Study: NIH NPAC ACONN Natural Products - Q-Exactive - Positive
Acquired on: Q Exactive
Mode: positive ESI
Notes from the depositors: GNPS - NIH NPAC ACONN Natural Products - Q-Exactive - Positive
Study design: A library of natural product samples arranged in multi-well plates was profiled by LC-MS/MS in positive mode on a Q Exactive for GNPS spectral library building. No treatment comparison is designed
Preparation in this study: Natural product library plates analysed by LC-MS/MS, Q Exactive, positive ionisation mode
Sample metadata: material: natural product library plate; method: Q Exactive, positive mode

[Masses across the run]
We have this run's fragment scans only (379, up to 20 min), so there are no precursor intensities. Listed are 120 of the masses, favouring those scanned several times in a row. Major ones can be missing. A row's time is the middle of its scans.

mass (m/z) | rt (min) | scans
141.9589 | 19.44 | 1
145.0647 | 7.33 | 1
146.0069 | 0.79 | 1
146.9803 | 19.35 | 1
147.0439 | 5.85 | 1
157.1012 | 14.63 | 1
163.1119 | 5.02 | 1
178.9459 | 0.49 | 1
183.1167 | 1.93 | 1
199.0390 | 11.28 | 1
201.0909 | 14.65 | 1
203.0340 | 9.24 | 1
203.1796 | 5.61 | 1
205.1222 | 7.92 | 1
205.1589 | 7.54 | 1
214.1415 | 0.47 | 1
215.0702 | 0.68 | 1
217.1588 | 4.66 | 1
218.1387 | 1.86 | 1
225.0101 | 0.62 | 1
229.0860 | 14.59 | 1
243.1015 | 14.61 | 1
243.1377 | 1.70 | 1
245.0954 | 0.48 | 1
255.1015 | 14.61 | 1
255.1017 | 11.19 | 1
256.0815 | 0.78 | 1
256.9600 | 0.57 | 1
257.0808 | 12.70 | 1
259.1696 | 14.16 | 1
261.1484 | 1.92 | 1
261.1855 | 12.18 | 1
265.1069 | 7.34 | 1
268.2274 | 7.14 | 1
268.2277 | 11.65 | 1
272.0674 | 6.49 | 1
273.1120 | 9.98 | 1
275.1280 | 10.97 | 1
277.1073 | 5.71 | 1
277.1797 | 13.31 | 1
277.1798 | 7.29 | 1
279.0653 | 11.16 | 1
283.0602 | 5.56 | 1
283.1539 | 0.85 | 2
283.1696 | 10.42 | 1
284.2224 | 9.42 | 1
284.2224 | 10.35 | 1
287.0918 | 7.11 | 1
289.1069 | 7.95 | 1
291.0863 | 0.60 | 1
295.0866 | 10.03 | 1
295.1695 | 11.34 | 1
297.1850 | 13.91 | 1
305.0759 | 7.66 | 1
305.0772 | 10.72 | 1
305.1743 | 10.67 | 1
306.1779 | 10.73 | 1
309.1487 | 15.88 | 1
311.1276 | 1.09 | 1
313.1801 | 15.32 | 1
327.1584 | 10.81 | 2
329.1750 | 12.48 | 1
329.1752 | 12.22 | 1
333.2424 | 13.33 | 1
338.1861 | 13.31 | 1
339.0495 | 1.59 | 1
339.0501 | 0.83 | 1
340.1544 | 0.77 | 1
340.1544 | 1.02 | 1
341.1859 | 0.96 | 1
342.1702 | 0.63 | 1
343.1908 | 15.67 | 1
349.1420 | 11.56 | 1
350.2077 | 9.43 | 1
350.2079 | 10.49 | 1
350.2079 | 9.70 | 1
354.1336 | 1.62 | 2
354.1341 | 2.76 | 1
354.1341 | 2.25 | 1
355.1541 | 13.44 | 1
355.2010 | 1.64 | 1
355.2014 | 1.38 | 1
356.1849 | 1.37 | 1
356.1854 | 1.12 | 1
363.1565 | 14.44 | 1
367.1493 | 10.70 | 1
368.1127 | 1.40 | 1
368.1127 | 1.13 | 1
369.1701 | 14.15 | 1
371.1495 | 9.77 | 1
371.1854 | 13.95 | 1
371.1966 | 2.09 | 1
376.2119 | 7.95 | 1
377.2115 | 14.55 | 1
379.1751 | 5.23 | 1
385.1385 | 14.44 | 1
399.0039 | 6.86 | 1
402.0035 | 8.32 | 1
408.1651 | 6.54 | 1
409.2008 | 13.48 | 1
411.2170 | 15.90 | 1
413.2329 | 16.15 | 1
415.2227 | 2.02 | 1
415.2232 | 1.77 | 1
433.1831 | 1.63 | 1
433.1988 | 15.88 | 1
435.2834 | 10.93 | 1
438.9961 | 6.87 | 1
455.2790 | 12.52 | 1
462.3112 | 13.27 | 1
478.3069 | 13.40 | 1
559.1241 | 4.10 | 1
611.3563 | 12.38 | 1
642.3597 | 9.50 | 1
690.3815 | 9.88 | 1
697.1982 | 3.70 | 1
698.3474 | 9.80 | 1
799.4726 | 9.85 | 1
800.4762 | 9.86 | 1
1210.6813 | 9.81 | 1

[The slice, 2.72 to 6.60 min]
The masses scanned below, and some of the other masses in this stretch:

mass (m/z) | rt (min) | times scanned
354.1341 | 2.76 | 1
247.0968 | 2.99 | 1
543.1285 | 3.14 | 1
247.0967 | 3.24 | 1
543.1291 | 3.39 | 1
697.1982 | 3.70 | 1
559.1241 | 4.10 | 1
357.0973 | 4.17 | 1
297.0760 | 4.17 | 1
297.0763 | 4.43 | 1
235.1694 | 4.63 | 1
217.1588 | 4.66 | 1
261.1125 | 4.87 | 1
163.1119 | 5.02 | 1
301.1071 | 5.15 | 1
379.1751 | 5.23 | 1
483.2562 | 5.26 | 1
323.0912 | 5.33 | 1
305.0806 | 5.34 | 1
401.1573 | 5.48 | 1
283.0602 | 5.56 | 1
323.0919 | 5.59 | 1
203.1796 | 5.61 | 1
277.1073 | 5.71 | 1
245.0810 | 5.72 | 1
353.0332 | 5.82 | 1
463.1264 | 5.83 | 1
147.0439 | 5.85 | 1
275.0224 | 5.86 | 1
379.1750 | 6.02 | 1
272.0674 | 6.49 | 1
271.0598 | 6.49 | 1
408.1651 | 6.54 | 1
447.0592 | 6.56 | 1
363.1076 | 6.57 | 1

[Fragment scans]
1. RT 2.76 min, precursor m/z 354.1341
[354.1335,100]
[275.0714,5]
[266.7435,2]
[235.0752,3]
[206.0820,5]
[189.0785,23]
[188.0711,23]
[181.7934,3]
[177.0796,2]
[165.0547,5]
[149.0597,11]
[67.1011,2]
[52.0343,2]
The ion is C20H20NO5+. (p = 1.00).
Peak formulas, by exact mass: 149.0597 C9H9O2+; 165.0547 C9H9O3+; 188.0711 C11H10NO2+; 189.0785 C11H11NO2+•; 206.0820 C11H12NO3+; 235.0752 C16H11O2+; 354.1335 C20H20NO5+ precursor

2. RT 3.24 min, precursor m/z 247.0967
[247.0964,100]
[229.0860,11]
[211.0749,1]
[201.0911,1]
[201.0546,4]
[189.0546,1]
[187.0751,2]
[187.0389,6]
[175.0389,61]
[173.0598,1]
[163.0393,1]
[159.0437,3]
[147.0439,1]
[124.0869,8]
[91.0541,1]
C14H15O4+; most likely C14H14O4 as [M+H]+. No structure assigned. (p = 0.99). Likely class: Coumarins and derivatives.
Possible structures for C14H14O4 [M+H]+ (probability): CC1(C)Oc2ccc3ccc(=O)oc3c2CC1O, p=0.17; columbianetin, CC(C)(O)C1Cc2c(ccc3ccc(=O)oc23)O1, p=0.14; CC1(CO)CCc2c(ccc3ccc(=O)oc23)O1, p=0.11; CC(CO)C1Cc2c(ccc3ccc(=O)oc23)O1 (in silico), p=0.08; CC1(C)OC1Cc1c(O)ccc2ccc(=O)oc12, p=0.03; none of these, p=0.47
Peak formulas, by exact mass: 159.0437 C10H7O2+ (loss of C4H8O2); 175.0389 C10H7O3+ (loss of C4H8O); 187.0389 C11H7O3+ (loss of C3H8O); 201.0546 C12H9O3+ (loss of C2H6O); 229.0860 C14H13O3+ (loss of H2O); 247.0964 C14H15O4+ precursor

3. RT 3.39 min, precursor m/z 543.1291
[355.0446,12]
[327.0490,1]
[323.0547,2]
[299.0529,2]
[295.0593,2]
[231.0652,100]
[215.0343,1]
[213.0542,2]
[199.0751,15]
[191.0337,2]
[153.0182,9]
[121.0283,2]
[M+H]+ of C30H22O10; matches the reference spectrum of O=C1Oc2cc(O)cc(O)c2C(c2ccc(O)cc2)C1C1C(=O)Oc2cc(O)cc(O)c2C1c1ccc(O)cc1. Compound class: Neoflavonoids.
Peak formulas, by exact mass: 121.0283 C7H5O2+; 153.0182 C7H5O4+; 191.0337 C10H7O4+; 199.0751 C13H11O2+; 213.0542 C13H9O3+; 215.0343 C12H7O4+; 231.0652 C13H11O4+; 295.0593 C17H11O5+; 327.0490 C17H11O7+; 355.0446 C18H11O8+

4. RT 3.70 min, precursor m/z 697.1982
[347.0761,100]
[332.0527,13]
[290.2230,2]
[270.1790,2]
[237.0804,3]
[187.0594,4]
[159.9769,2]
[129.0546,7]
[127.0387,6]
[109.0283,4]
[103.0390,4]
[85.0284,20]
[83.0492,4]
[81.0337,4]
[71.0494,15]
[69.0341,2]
The ion is C31H37O18+. (p = 1.00). Likely class: Flavonoids.
Peak formulas, by exact mass: 71.0494 C4H7O+; 85.0284 C4H5O2+; 103.0390 C4H7O3+; 109.0283 C6H5O2+; 127.0387 C6H7O3+; 129.0546 C6H9O3+; 332.0527 C16H12O8+•; 347.0761 C17H15O8+

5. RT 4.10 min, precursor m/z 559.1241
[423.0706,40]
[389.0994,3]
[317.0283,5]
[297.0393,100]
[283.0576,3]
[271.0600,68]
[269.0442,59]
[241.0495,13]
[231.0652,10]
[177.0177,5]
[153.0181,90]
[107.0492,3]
[M+H]+ of C30H22O11; probably Garcinia biflavonoid 1, O=C1c2c(O)cc(O)c(C3C(=O)c4c(O)cc(O)cc4OC3c3ccc(O)cc3)c2OC(c2ccc(O)cc2)C1O or a near isomer. (p = 0.74). Likely class: Flavonoids.
Possible structures for C30H22O11 [M+H]+ (probability): Garcinia biflavonoid 1, O=C1c2c(O)cc(O)c(C3C(=O)c4c(O)cc(O)cc4OC3c3ccc(O)cc3)c2OC(c2ccc(O)cc2)C1O, p=0.13; O=C1CC(c2ccc(O)c(O)c2)Oc2c1c(O)cc(O)c2C1C(=O)c2c(O)cc(O)cc2OC1c1ccc(O)cc1, p=0.13; O=C1c2c(O)cc(O)cc2OC(c2ccc(O)cc2)C1c1c(O)cc2c(c1O)C(=O)C(O)(Cc1ccc(O)cc1)O2, p=0.04; O=C(C(O)=Cc1ccc(O)cc1)c1c(O)cc(O)c(C2C(=O)c3c(O)cc(O)cc3OC2c2ccc(O)cc2)c1O, p=0.03; none of these, p=0.67
Peak formulas, by exact mass: 153.0181 C7H5O4+; 177.0177 C9H5O4+; 231.0652 C13H11O4+; 241.0495 C14H9O4+; 269.0442 C15H9O5+; 271.0600 C15H11O5+; 297.0393 C16H9O6+; 317.0283 C15H9O8+; 423.0706 C22H15O9+

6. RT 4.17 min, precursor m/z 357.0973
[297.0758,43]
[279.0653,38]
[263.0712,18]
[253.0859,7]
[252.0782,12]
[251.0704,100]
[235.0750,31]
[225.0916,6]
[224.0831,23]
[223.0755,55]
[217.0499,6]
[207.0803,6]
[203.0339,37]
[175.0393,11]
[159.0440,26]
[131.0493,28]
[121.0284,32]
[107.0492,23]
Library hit: Butyrolactone II; C19H16O7; [M+H]+; C1(=O)OC(Cc2ccc(O)cc2)(C(=O)OC)C(c2ccc(O)cc2)=C1O. Alternative with the same formula: COC(=O)C1(Cc2ccc(O)cc2)OC(=O)C(=O)C1c1ccc(O)cc1. Compound class: Lipids and lipid-like molecules > Fatty Acyls.
Peak formulas, by exact mass: 107.0492 C7H7O+; 121.0284 C7H5O2+; 131.0493 C9H7O+; 159.0440 C10H7O2+; 175.0393 C10H7O3+; 203.0339 C11H7O4+; 217.0499 C12H9O4+; 223.0755 C15H11O2+; 224.0831 C15H12O2+•; 225.0916 C15H13O2+; 235.0750 C16H11O2+; 251.0704 C16H11O3+; 252.0782 C16H12O3+•; 253.0859 C16H13O3+; 263.0712 C17H11O3+ (loss of C2H6O4); 279.0653 C17H11O4+ (loss of C2H6O3); 297.0758 C17H13O5+ (loss of C2H4O2)

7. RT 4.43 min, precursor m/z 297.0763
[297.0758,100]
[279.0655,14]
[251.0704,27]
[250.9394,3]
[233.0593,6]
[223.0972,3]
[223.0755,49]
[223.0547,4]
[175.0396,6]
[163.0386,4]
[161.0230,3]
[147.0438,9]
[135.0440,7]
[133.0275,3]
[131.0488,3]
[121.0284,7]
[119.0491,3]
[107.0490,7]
C17H13O5+; most likely C17H12O5 as [M+H]+. No structure assigned. (p = 0.73).
Peak formulas, by exact mass: 107.0490 C7H7O+; 119.0491 C8H7O+; 121.0284 C7H5O2+; 131.0488 C9H7O+; 133.0275 C8H5O2+; 135.0440 C8H7O2+; 147.0438 C9H7O2+; 161.0230 C9H5O3+; 163.0386 C9H7O3+; 175.0396 C10H7O3+; 223.0755 C15H11O2+ (loss of C2H2O3); 233.0593 C16H9O2+ (loss of CH2O2 + H2O); 251.0704 C16H11O3+ (loss of CH2O2); 279.0655 C17H11O4+ (loss of H2O); 297.0758 C17H13O5+ precursor

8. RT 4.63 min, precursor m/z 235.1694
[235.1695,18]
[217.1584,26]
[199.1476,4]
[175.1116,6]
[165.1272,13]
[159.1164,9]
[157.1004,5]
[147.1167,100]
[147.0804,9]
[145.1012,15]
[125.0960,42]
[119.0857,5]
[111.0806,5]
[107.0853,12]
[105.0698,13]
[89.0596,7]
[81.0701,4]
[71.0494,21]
The ion is C15H23O2+. (p = 0.99).
Peak formulas, by exact mass: 71.0494 C4H7O+; 81.0701 C6H9+; 105.0698 C8H9+; 107.0853 C8H11+; 111.0806 C7H11O+; 119.0857 C9H11+; 125.0960 C8H13O+; 145.1012 C11H13+ (loss of C4H10O2); 147.0804 C10H11O+ (loss of C5H12O); 147.1167 C11H15+ (loss of C4H8O2); 157.1004 C12H13+; 159.1164 C12H15+ (loss of C3H8O2); 165.1272 C11H17O+ (loss of C4H6O); 175.1116 C12H15O+ (loss of C3H8O); 217.1584 C15H21O+ (loss of H2O); 235.1695 C15H23O2+ precursor

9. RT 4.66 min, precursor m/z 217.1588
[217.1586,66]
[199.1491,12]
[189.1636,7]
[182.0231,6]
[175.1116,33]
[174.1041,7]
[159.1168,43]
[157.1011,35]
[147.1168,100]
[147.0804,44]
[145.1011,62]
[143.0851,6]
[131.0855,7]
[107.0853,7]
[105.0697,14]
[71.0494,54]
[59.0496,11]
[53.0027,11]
The ion is C15H21O+. (p = 0.99).
Peak formulas, by exact mass: 53.0027 C3HO+; 59.0496 C3H7O+; 71.0494 C4H7O+; 105.0697 C8H9+; 107.0853 C8H11+; 131.0855 C10H11+ (loss of C5H10O); 143.0851 C11H11+ (loss of C4H10O); 145.1011 C11H13+ (loss of C4H8O); 147.0804 C10H11O+ (loss of C5H10); 147.1168 C11H15+ (loss of C4H6O); 157.1011 C12H13+ (loss of C3H8O); 159.1168 C12H15+ (loss of C3H6O); 175.1116 C12H15O+ (loss of C3H6); 189.1636 C14H21+ (loss of CO); 217.1586 C15H21O+ precursor

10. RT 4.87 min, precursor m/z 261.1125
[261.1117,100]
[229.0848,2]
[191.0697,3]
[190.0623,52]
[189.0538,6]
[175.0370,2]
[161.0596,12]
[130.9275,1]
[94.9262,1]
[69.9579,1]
The ion is C15H17O4+. (p = 1.00). Likely class: Coumarins and derivatives.
Peak formulas, by exact mass: 161.0596 C10H9O2+; 189.0538 C11H9O3+ (loss of C4H8O); 190.0623 C11H10O3+•; 191.0697 C11H11O3+ (loss of C4H6O); 261.1117 C15H17O4+ precursor

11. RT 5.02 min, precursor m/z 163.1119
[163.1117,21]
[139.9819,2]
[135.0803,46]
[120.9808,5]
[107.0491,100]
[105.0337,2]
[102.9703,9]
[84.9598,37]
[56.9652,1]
The ion is C11H15O+. (p = 0.99).
Peak formulas, by exact mass: 107.0491 C7H7O+ (loss of C4H8); 135.0803 C9H11O+ (loss of C2H4); 163.1117 C11H15O+ precursor

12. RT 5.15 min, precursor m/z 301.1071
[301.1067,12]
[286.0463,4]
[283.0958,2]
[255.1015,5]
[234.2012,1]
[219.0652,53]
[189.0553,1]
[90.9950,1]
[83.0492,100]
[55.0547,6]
The ion is C17H17O5+. (p = 1.00).
Peak formulas, by exact mass: 55.0547 C4H7+; 83.0492 C5H7O+; 219.0652 C12H11O4+ (loss of C5H6O); 255.1015 C16H15O3+ (loss of CH2O2); 301.1067 C17H17O5+ precursor

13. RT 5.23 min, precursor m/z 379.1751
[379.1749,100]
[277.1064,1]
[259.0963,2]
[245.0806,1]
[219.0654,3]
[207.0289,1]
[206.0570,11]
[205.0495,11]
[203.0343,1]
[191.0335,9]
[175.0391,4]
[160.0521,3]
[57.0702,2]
C20H27O7+; most likely C20H26O7 as [M+H]+. No structure assigned. (p = 0.94). Likely class: Coumarins and derivatives.
Possible structures for C20H26O7 [M+H]+ (probability): COc1cc2oc(=O)ccc2cc1C(O)C(OC(=O)CC(C)C)C(C)(C)O, p=0.27; COc1cc2oc(=O)ccc2cc1C(OC(=O)CC(C)C)C(O)C(C)(C)O, p=0.16; CCC(C)C(=O)OC(C(O)c1cc2ccc(=O)oc2cc1OC)C(C)(C)O, p=0.04; none of these, p=0.53
Peak formulas, by exact mass: 57.0702 C4H9+; 160.0521 C10H8O2+•; 175.0391 C10H7O3+; 191.0335 C10H7O4+; 203.0343 C11H7O4+; 205.0495 C11H9O4+; 206.0570 C11H10O4+•; 207.0289 C10H7O5+; 219.0654 C12H11O4+; 245.0806 C14H13O4+; 259.0963 C15H15O4+; 277.1064 C15H17O5+; 379.1749 C20H27O7+ precursor

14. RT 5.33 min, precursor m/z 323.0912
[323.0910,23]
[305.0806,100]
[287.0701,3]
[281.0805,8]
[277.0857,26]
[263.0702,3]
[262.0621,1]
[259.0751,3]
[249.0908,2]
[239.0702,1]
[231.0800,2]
Level 2: Tetrangomycin | C19H14O5 | [M+H]+ | CC1(O)CC(=O)c2c(ccc3c2C(=O)c2cccc(O)c2C3=O)C1. Belongs to Phenylpropanoids and polyketides > Angucyclines.
Peak formulas, by exact mass: 231.0800 C17H11O+ (loss of C2H4O4); 239.0702 C15H11O3+ (loss of C4H4O2); 249.0908 C17H13O2+ (loss of C2H2O3); 259.0751 C18H11O2+ (loss of CH2O2 + H2O); 263.0702 C17H11O3+ (loss of C2H4O2); 277.0857 C18H13O3+ (loss of CH2O2); 281.0805 C17H13O4+ (loss of C2H2O); 287.0701 C19H11O3+ (loss of 2 H2O); 305.0806 C19H13O4+ (loss of H2O); 323.0910 C19H15O5+ precursor

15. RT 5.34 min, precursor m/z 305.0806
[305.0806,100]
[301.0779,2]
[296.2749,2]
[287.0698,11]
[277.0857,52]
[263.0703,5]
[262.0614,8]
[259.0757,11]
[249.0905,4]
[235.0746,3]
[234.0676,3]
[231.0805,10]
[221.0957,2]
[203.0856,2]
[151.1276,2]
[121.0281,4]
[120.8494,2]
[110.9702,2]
Appears at about the same time as scan 14, and together they fit one molecule, C19H14O5, as [M+H]+ there and [M+H-H2O]+ here. So this ion is probably C19H13O4+.
Peak formulas, by exact mass: 121.0281 C7H5O2+; 203.0856 C16H11+; 231.0805 C17H11O+ (loss of C2H2O3); 235.0746 C16H11O2+ (loss of C3H2O2); 249.0905 C17H13O2+ (loss of C2O2); 259.0757 C18H11O2+ (loss of CH2O2); 262.0614 C17H10O3+•; 263.0703 C17H11O3+ (loss of C2H2O); 277.0857 C18H13O3+ (loss of CO); 287.0698 C19H11O3+ (loss of H2O); 305.0806 C19H13O4+ precursor

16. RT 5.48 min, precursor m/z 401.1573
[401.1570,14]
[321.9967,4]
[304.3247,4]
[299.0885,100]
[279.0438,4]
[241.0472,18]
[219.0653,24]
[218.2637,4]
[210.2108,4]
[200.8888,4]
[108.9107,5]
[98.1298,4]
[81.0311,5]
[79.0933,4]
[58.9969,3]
Tentatively COc1cc2oc(=O)ccc2cc1C(OC(=O)CC(C)C)C(O)C(C)(C)O (C20H26O7, [M+Na]+). (p = 0.52). Likely class: Coumarins and derivatives.
Possible structures for C20H26O7 [M+Na]+ (probability): COc1cc2oc(=O)ccc2cc1C(OC(=O)CC(C)C)C(O)C(C)(C)O, p=0.52; COc1cc2oc(=O)ccc2cc1C(O)C(OC(=O)CC(C)C)C(C)(C)O, p=0.17; CCC(C)C(=O)OC(C(O)c1cc2ccc(=O)oc2cc1OC)C(C)(C)O, p=0.03; none of these, p=0.28
Peak formulas, by exact mass: 81.0311 C3H6NaO+; 219.0653 C12H11O4+; 241.0472 C12H10NaO4+; 299.0885 C15H16NaO5+; 401.1570 C20H26NaO7+ precursor

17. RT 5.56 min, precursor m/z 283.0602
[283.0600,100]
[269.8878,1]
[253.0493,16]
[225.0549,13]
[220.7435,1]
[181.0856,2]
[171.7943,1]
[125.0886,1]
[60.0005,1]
C16H11O5+; most likely C16H10O5 as [M+H]+. No structure assigned. (p = 0.97). Likely class: Isoflavonoids.
Possible structures for C16H10O5 [M+H]+ (probability): Pseudobaptigenin, O=c1c(-c2ccc3c(c2)OCO3)coc2cc(O)ccc12, p=0.48; Dehydromaackiain, Oc1ccc2c(c1)OCc1c-2oc2cc3c(cc12)OCO3, p=0.04; 3-(1,3-benzodioxol-5-yl)-6-hydroxychromen-2-one, O=c1oc2ccc(O)cc2cc1-c1ccc2c(c1)OCO2, p=0.03; none of these, p=0.45
Peak formulas, by exact mass: 225.0549 C14H9O3+ (loss of C2H2O2); 253.0493 C15H9O4+ (loss of CH2O); 283.0600 C16H11O5+ precursor

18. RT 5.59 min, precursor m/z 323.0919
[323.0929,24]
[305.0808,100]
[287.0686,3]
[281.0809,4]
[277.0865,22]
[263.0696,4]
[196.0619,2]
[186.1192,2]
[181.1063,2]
Tetrangomycin, C19H14O5, [M+H]+, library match (level 2). SMILES CC1(O)CC(=O)c2c(ccc3c2C(=O)c2cccc(O)c2C3=O)C1. (Phenylpropanoids and polyketides > Angucyclines).
Peak formulas, by exact mass: 263.0696 C17H11O3+ (loss of C2H4O2); 277.0865 C18H13O3+ (loss of CH2O2); 281.0809 C17H13O4+ (loss of C2H2O); 305.0808 C19H13O4+ (loss of H2O); 323.0929 C19H15O5+ precursor

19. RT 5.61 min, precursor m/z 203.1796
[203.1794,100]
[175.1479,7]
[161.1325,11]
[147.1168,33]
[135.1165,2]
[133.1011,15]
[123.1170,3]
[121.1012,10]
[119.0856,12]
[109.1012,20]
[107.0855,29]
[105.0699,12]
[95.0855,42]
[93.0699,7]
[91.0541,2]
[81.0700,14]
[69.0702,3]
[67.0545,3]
The ion is C15H23+. (p = 1.00).
Peak formulas, by exact mass: 67.0545 C5H7+; 69.0702 C5H9+; 81.0700 C6H9+; 91.0541 C7H7+; 93.0699 C7H9+; 95.0855 C7H11+; 105.0699 C8H9+ (loss of C7H14); 107.0855 C8H11+ (loss of C7H12); 109.1012 C8H13+ (loss of C7H10); 119.0856 C9H11+ (loss of C6H12); 121.1012 C9H13+ (loss of C6H10); 123.1170 C9H15+ (loss of C6H8); 133.1011 C10H13+ (loss of C5H10); 147.1168 C11H15+ (loss of C4H8); 161.1325 C12H17+ (loss of C3H6); 175.1479 C13H19+ (loss of C2H4); 203.1794 C15H23+ precursor

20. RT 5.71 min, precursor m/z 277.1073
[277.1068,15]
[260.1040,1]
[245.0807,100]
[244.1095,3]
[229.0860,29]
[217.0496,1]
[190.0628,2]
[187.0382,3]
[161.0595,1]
C15H17O5+; most likely C15H16O5 as [M+H]+. No structure assigned. (p = 0.98).
Possible structures for C15H16O5 [M+H]+ (probability): C=C(C)C(Cc1cc2ccc(=O)oc2cc1OC)OO, p=0.08; COc1cc2oc(=O)ccc2cc1C=CC(C)(C)OO (in silico), p=0.07; none of these, p=0.85
Peak formulas, by exact mass: 229.0860 C14H13O3+ (loss of CH4O2); 245.0807 C14H13O4+ (loss of CH4O); 277.1068 C15H17O5+ precursor

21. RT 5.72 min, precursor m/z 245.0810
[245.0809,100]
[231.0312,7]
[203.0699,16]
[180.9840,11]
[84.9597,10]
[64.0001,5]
Ion formula probably C14H13O4+.

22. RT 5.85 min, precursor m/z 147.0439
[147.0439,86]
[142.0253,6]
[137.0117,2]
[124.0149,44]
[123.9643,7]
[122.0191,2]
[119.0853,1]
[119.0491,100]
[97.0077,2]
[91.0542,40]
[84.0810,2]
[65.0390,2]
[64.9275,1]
The ion is C9H7O2+. (p = 1.00).
Peak formulas, by exact mass: 91.0542 C7H7+ (loss of C2O2); 119.0491 C8H7O+ (loss of CO); 147.0439 C9H7O2+ precursor

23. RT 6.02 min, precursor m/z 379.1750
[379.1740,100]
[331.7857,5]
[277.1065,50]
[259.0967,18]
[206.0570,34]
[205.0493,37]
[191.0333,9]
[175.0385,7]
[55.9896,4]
[M+H]+ of C20H26O7. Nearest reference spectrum [1,3-dihydroxy-1-(7-methoxy-2-oxochromen-6-yl)-3-methylbutan-2-yl] 3-methylbutanoate, COc1cc2oc(=O)ccc2cc1C(O)C(OC(=O)CC(C)C)C(C)(C)O; the fit is partial, so an isomer is as likely. Belongs to Coumarins and derivatives.
Peak formulas, by exact mass: 175.0385 C10H7O3+; 191.0333 C10H7O4+; 205.0493 C11H9O4+; 206.0570 C11H10O4+•; 259.0967 C15H15O4+; 277.1065 C15H17O5+; 379.1740 C20H27O7+ precursor

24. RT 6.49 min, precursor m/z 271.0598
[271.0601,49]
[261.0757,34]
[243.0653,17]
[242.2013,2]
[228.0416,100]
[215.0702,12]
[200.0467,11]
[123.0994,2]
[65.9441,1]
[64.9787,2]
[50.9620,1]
The ion is C15H11O5+. (p = 0.98).
Peak formulas, by exact mass: 200.0467 C12H8O3+•; 215.0702 C13H11O3+ (loss of C2O2); 228.0416 C13H8O4+•; 243.0653 C14H11O4+ (loss of CO); 271.0601 C15H11O5+ precursor

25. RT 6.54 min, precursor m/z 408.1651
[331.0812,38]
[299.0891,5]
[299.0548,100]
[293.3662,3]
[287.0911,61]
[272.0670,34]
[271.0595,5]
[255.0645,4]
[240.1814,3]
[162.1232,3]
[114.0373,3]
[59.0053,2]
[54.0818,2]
C20H26NO8+; most likely C20H22O8 as [M+NH4]+. No structure assigned. (p = 0.98). Likely class: Benzene and substituted derivatives.
Possible structures for C20H22O8 [M+NH4]+ (probability): CCCOC(=O)c1c(O)cc(C)cc1Oc1c(OC)cc(O)cc1C(=O)OC (in silico), p=0.20; none of these, p=0.80
Peak formulas, by exact mass: 272.0670 C15H12O5+•; 287.0911 C16H15O5+; 331.0812 C17H15O7+

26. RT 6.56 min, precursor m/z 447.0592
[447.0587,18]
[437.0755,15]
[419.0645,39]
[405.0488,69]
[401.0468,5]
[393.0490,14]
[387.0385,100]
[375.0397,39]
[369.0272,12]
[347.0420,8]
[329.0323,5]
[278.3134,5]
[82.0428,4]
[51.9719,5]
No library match. Formula: undetermined. Mass differences fit CO to 419.0645, C2H2O to 405.0488, C2H4O2 to 387.0385.

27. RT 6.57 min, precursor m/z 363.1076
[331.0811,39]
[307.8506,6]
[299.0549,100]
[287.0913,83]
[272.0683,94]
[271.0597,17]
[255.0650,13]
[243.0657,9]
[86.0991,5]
C18H18O8, seen as [M+H]+. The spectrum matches methyl asterrate, C(=O)(OC)c1cc(O)cc(OC)c1Oc1cc(C)cc(O)c1C(=O)OC (MSI level 2). Belongs to Benzene and substituted derivatives.
Peak formulas, by exact mass: 243.0657 C14H11O4+; 255.0650 C15H11O4+; 271.0597 C15H11O5+ (loss of C3H8O3); 272.0683 C15H12O5+•; 287.0913 C16H15O5+ (loss of C2H4O3); 299.0549 C16H11O6+; 331.0811 C17H15O7+ (loss of CH4O)

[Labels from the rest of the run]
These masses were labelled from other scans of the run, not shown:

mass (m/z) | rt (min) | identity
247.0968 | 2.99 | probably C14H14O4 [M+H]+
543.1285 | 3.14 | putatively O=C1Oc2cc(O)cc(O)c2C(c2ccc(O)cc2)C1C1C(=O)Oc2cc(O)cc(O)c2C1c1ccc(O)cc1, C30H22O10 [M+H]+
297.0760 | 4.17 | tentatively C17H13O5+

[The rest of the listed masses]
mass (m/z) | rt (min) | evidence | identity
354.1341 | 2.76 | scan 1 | C20H20NO5+
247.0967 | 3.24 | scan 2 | probably C14H14O4 [M+H]+
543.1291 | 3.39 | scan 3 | putatively O=C1Oc2cc(O)cc(O)c2C(c2ccc(O)cc2)C1C1C(=O)Oc2cc(O)cc(O)c2C1c1ccc(O)cc1, C30H22O10 [M+H]+
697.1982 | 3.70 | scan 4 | C31H37O18+
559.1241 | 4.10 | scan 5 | likely Garcinia biflavonoid 1 or an isomer, C30H22O11 [M+H]+
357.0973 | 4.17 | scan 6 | putatively Butyrolactone II or an isomer, C19H16O7 [M+H]+
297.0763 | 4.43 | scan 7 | probably C17H12O5 [M+H]+
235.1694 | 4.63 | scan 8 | C15H23O2+
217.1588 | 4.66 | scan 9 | C15H21O+
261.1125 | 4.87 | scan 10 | C15H17O4+
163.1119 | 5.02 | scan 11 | C11H15O+
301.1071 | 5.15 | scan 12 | C17H17O5+
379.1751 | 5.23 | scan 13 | probably C20H26O7 [M+H]+
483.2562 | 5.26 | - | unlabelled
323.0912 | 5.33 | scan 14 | putatively Tetrangomycin, C19H14O5 [M+H]+
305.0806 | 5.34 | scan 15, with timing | probably [M+H-H2O]+ of the molecule that gives 323.0912 (putatively Tetrangomycin)
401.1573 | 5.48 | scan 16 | tentatively COc1cc2oc(=O)ccc2cc1C(OC(=O)CC(C)C)C(O)C(C)(C)O, C20H26O7 [M+Na]+
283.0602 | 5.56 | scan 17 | probably C16H10O5 [M+H]+
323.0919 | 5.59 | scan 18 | putatively Tetrangomycin, C19H14O5 [M+H]+
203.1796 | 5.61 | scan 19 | C15H23+
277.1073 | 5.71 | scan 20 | probably C15H16O5 [M+H]+
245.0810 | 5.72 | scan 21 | tentatively C14H13O4+
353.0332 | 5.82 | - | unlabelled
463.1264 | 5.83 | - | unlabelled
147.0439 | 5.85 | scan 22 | C9H7O2+
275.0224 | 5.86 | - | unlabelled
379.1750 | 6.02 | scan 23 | tentatively [1,3-dihydroxy-1-(7-methoxy-2-oxochromen-6-yl)-3-methylbutan-2-yl] 3-methylbutanoate or an isomer, C20H26O7 [M+H]+
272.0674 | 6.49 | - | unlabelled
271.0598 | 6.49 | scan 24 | C15H11O5+
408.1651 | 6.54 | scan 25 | probably C20H22O8 [M+NH4]+
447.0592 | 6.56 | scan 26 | unlabelled
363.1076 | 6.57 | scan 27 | putatively methyl asterrate, C18H18O8 [M+H]+

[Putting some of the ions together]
- At 5.33 min, 2 masses probably come from one molecule, putatively Tetrangomycin (C19H14O5): 323.0912 [M+H]+ and 305.0806 [M+H-H2O]+.